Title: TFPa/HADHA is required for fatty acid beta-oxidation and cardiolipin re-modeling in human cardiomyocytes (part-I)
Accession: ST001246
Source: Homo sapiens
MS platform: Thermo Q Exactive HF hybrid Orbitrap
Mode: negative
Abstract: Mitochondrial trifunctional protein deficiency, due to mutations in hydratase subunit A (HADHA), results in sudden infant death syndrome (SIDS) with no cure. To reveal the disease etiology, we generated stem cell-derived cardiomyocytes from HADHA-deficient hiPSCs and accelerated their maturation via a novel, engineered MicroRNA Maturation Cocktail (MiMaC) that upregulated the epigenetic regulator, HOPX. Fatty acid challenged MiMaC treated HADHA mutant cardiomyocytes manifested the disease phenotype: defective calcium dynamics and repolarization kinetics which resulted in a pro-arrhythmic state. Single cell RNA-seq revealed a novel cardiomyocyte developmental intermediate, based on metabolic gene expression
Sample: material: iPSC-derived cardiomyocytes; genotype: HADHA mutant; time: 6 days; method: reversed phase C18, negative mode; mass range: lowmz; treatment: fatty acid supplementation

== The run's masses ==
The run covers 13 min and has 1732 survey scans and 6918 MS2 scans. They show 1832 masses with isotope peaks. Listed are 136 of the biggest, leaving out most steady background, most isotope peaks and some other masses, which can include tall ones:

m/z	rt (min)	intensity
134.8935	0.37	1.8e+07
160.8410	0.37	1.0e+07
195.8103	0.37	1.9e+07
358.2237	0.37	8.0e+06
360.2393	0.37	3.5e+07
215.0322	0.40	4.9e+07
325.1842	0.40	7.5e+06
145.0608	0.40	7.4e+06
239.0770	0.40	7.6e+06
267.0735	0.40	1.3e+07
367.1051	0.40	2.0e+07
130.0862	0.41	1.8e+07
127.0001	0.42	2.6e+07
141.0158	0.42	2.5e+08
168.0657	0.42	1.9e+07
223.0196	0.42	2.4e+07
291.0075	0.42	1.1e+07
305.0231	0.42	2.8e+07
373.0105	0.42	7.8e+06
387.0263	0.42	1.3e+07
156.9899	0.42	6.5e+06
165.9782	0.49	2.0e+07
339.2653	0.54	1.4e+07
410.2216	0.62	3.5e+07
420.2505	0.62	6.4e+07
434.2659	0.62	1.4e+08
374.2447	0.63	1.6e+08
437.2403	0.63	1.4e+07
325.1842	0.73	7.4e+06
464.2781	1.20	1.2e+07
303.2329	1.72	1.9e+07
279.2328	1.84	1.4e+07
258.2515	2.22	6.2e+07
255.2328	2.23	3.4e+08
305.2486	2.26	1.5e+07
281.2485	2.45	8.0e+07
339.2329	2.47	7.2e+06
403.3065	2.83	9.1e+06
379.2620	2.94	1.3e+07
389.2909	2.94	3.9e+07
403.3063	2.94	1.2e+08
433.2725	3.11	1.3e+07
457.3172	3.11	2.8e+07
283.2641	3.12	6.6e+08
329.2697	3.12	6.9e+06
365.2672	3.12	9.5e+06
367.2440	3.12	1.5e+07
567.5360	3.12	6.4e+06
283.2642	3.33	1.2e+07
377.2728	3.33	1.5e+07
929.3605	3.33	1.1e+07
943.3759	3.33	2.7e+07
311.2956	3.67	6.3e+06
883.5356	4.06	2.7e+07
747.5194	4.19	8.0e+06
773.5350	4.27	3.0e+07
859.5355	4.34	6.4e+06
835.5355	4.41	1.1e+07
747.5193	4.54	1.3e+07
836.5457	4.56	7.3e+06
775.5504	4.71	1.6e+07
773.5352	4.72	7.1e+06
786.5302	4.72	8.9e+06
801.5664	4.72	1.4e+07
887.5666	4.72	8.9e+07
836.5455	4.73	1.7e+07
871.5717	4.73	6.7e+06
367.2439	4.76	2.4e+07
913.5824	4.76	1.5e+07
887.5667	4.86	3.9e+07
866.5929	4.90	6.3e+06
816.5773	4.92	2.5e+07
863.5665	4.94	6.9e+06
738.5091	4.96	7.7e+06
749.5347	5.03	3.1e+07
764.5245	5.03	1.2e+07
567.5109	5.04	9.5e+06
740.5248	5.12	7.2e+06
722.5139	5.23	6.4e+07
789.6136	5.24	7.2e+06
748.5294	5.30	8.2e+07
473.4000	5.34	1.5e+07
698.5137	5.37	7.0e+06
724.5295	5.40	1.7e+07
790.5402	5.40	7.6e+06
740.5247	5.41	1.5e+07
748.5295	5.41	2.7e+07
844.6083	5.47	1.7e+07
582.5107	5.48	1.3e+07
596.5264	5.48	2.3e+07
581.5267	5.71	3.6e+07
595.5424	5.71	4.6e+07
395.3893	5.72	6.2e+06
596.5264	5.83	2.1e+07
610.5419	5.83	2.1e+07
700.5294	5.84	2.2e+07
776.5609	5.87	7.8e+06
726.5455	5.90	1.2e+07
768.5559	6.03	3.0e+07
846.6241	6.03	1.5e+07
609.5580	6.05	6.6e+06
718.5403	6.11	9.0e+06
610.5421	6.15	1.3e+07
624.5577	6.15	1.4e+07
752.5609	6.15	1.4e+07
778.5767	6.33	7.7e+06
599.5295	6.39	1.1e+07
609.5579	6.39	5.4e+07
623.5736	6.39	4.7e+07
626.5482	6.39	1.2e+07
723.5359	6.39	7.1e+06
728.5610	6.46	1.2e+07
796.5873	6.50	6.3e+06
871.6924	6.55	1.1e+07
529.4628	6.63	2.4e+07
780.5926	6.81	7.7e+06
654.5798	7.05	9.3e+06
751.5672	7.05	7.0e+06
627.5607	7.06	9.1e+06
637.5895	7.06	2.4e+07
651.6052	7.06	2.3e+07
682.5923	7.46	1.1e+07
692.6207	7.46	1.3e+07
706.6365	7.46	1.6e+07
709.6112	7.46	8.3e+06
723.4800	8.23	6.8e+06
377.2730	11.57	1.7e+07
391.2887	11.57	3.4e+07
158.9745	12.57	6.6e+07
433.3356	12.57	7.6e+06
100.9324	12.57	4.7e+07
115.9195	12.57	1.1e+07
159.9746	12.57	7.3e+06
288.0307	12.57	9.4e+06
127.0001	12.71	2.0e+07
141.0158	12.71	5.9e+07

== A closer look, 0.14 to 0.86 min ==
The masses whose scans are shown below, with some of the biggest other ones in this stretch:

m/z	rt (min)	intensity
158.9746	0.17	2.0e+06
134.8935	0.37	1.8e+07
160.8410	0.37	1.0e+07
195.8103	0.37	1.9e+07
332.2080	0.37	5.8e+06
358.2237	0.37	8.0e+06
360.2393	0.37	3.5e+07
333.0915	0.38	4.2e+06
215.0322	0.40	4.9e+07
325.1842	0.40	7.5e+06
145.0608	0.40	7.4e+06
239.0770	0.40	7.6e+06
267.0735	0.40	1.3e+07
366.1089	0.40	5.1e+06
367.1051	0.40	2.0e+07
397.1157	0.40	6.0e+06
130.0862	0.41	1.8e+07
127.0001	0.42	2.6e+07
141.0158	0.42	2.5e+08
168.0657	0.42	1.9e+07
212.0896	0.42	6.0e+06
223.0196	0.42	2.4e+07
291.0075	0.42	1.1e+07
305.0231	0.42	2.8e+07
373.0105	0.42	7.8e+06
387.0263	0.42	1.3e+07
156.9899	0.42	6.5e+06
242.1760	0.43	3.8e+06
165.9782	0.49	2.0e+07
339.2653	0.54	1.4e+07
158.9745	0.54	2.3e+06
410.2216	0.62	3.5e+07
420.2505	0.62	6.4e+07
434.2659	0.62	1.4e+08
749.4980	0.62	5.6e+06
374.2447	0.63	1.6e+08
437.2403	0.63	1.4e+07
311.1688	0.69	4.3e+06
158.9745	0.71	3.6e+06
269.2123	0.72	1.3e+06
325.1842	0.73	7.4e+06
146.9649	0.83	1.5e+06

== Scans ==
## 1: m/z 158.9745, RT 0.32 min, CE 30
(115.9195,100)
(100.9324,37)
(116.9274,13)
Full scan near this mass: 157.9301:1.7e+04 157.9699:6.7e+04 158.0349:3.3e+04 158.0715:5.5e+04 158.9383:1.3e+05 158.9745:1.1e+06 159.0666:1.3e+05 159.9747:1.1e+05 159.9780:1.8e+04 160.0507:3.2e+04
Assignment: Likely inorganic or metal-containing ion. Confidence 0.80.

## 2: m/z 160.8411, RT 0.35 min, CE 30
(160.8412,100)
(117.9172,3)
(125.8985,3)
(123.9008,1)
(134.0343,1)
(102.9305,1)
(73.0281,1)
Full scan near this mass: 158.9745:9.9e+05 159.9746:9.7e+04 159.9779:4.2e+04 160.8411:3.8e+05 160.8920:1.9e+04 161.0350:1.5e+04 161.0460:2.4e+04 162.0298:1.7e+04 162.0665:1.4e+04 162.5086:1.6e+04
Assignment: Likely inorganic or metal-containing ion. Confidence 0.80.

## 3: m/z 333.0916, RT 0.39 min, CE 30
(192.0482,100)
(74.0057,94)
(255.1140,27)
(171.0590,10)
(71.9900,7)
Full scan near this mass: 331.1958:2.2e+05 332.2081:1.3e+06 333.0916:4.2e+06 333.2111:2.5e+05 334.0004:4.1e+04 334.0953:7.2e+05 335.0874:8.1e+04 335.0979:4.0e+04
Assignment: [M-H]-, C16H18N2O4S, CC1(C)SC2C(NC(=O)Cc3ccccc3)C(=O)N2C1C(=O)O, Penicillin G [level 2] Stereochemistry is not determined. (Carboxylic acids and derivatives).
Assigned peaks:
- 171.0590 C7H11N2OS-
- 192.0482 C10H10NOS-
- 255.1140 C15H15N2O2- (CH2O2S lost)

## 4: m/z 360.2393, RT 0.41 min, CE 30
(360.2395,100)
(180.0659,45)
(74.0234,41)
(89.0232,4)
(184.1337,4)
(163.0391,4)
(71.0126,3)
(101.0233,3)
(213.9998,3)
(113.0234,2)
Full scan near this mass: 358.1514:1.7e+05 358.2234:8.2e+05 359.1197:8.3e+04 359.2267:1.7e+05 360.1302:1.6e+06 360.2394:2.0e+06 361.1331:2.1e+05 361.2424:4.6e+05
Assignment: Ion C18H34NO6-, likely [M-H]- of C18H35NO6; structure open. Confidence 0.91. Class: Carboxylic acids and derivatives. A better scan would help confirm this.
Assigned peaks:
- 113.0234 C5H5O3-
- 163.0391 C9H7O3-
- 180.0659 C9H10NO3-
- 184.1337 C10H18NO2-
- 360.2395 precursor
Ranked candidates for C18H35NO6 [M-H]-:
- O=C(O)CNC(=O)CCCCCCCC(O)C(O)CCCCCCO (in silico), p=0.14
- something else, p=0.86

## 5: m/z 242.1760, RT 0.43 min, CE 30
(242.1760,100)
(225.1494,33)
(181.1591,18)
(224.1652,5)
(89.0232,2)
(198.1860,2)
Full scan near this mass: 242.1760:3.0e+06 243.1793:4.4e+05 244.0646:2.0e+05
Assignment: Ion C13H24NO3-, likely [M-H]- of C13H25NO3; structure open. Confidence 1.00. Class: Fatty Acyls.
Assigned peaks:
- 181.1591 C12H21O- (CH3NO2 lost)
- 198.1860 C12H24NO- (CO2 lost)
- 224.1652 C13H22NO2- (H2O lost)
- 225.1494 C13H21O3- (NH3 lost)
- 242.1760 precursor
Ranked candidates for C13H25NO3 [M-H]-:
- 13-amino-13-oxotridecanoic acid, NC(=O)CCCCCCCCCCCC(=O)O (in silico), p=0.17
- something else, p=0.83

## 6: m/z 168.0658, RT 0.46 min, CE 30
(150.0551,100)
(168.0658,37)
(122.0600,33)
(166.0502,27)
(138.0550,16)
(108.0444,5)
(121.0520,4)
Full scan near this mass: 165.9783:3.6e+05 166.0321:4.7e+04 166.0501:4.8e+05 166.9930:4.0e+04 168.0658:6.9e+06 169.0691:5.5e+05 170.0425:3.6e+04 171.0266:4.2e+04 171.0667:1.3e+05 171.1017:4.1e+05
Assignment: Mass differences fit H2O to 150.0551, CH2O to 138.0550, CH2O2 to 122.0600.

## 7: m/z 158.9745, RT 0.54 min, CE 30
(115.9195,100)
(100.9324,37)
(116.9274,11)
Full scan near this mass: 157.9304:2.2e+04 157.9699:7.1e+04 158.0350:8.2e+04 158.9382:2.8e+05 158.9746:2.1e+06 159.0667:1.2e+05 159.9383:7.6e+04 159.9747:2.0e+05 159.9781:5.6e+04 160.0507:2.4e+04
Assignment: Likely inorganic or metal-containing ion. Confidence 0.80.

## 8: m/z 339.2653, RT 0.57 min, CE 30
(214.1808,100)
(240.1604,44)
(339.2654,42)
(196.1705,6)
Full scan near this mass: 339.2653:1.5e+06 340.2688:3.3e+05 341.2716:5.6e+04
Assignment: Likely CUDA (internal standard), O=C(O)CCCCCCCCCCCNC(=O)NC1CCCCC1 or a close isomer (C19H36N2O3, [M-H]-). Confidence 0.75.
Assigned peaks:
- 196.1705 C12H22NO-
- 214.1808 C12H24NO2-
- 240.1604 C13H22NO3- (C6H13N lost)
- 339.2654 precursor

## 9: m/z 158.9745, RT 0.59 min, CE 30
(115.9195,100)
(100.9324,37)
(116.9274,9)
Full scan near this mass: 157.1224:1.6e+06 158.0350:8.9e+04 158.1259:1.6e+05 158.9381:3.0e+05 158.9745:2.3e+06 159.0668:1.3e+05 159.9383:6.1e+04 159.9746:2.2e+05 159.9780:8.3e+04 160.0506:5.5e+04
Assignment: Likely inorganic or metal-containing ion. Confidence 0.80.

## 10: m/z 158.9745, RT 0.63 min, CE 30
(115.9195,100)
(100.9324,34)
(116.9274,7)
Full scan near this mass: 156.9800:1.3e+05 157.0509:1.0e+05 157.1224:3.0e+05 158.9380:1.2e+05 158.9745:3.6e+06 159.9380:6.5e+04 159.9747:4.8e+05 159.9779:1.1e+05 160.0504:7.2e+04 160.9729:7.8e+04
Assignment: Likely inorganic or metal-containing ion. Confidence 0.80.

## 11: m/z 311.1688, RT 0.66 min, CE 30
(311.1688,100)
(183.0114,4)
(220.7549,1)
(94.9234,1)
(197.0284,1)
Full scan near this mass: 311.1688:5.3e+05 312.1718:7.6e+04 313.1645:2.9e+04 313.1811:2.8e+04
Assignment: Likely C11-LAS, CCCCCCC(CCCC)c1ccc(S(=O)(=O)O)cc1 or a close isomer (C17H28O3S, [M-H]-). Confidence 0.82. Class: Benzene and substituted derivatives.
Assigned peaks:
- 183.0114 C8H7O3S-
- 197.0284 C9H9O3S-
- 311.1688 precursor

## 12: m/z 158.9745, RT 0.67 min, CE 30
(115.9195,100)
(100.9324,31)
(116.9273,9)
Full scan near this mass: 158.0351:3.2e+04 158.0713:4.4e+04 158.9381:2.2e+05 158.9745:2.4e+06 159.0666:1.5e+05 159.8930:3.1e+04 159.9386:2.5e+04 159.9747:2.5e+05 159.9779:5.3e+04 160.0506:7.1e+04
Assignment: Likely inorganic or metal-containing ion. Confidence 0.80.

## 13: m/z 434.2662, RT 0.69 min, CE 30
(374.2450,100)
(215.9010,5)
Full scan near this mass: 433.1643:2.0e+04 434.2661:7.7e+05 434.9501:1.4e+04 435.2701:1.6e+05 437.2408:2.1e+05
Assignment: Mass differences fit C2H4O2 to 374.2450. Tentative formulas, best first: C23H36N3O5-, score 0.72.

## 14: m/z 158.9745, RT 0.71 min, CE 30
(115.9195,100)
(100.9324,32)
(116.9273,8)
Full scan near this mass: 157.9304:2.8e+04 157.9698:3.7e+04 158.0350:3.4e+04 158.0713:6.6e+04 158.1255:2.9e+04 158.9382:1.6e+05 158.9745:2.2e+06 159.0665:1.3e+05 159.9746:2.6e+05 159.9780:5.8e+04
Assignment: Likely inorganic or metal-containing ion. Confidence 0.80.

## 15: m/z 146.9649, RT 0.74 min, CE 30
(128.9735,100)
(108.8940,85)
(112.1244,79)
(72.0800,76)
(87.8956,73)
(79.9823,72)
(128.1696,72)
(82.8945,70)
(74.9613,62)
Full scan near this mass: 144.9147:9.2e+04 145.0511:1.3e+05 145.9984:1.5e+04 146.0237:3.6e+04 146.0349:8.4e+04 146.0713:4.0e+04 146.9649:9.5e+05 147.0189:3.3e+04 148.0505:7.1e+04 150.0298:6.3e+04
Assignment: Likely inorganic or metal-containing ion. Confidence 0.65.

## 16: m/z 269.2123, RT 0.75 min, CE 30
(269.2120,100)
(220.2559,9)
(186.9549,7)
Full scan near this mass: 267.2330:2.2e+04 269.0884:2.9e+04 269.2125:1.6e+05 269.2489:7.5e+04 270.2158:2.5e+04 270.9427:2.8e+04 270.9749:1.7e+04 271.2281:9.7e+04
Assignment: Best ion formula, uncertain: C16H29O3-. A better scan would help confirm this.

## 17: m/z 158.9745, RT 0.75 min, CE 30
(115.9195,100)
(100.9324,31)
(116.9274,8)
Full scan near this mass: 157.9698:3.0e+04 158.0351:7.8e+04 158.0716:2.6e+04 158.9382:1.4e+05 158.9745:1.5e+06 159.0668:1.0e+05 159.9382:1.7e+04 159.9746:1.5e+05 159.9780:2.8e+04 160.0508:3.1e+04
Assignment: Likely inorganic or metal-containing ion. Confidence 0.80.

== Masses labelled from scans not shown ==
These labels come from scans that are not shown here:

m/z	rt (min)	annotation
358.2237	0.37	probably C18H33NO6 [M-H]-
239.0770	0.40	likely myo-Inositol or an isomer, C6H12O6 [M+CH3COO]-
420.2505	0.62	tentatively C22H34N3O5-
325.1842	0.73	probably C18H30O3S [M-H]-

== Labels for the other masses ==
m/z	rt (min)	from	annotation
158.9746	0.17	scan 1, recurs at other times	probably an inorganic or metal-containing ion (perhaps background, or a peak's tail)
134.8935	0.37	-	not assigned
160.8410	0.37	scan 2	probably an inorganic or metal-containing ion
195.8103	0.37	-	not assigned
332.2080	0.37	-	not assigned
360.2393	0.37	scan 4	probably C18H35NO6 [M-H]-
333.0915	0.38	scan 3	putatively Penicillin G, C16H18N2O4S [M-H]-
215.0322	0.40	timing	probably [M+Cl]- of the molecule that gives 239.0770 (likely myo-Inositol or an isomer)
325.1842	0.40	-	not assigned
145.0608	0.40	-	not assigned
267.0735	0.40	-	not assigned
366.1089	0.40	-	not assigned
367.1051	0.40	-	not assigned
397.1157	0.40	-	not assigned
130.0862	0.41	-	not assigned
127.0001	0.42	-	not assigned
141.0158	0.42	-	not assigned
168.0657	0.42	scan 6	not assigned
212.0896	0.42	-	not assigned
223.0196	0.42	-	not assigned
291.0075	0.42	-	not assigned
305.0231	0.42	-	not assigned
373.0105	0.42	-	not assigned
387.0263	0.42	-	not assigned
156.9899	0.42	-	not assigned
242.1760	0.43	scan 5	probably C13H25NO3 [M-H]-
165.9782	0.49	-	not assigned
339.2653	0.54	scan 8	likely CUDA (internal standard) or an isomer, C19H36N2O3 [M-H]-, often an added standard
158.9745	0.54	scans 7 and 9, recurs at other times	probably an inorganic or metal-containing ion (perhaps background, or a peak's tail)
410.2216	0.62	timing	probably [M+Cl]- of the molecule that gives 420.2505 (tentatively C21H33N3O3)
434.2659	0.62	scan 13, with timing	probably [M+CH3COO]- of the molecule that gives 420.2505 (tentatively C21H33N3O3)
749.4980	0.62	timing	probably [2M-H]- of the molecule that gives 420.2505 (tentatively C21H33N3O3)
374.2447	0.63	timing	probably [M-H]- of the molecule that gives 420.2505 (tentatively C21H33N3O3)
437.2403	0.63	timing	probably [M+NO3]- of the molecule that gives 420.2505 (tentatively C21H33N3O3)
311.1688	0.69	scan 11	likely C11-LAS or an isomer, C17H28O3S [M-H]-, usually a lab contaminant
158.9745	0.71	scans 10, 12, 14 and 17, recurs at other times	probably an inorganic or metal-containing ion (perhaps background, or a peak's tail)
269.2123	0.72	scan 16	tentatively C16H29O3-
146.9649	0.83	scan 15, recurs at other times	probably an inorganic or metal-containing ion (perhaps background, or a peak's tail)

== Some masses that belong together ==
- At 0.40 min, 2 masses probably come from one molecule, likely myo-Inositol or an isomer (C6H12O6): 239.0770 [M+CH3COO]- and 215.0322 [M+Cl]-.
- At 0.62 min, 6 masses probably come from one molecule, C21H33N3O3: 420.2505 [M+HCOO]-, 374.2447 [M-H]-, 434.2659 [M+CH3COO]-, 410.2216 [M+Cl]-, 437.2403 [M+NO3]- and 749.4980 [2M-H]-.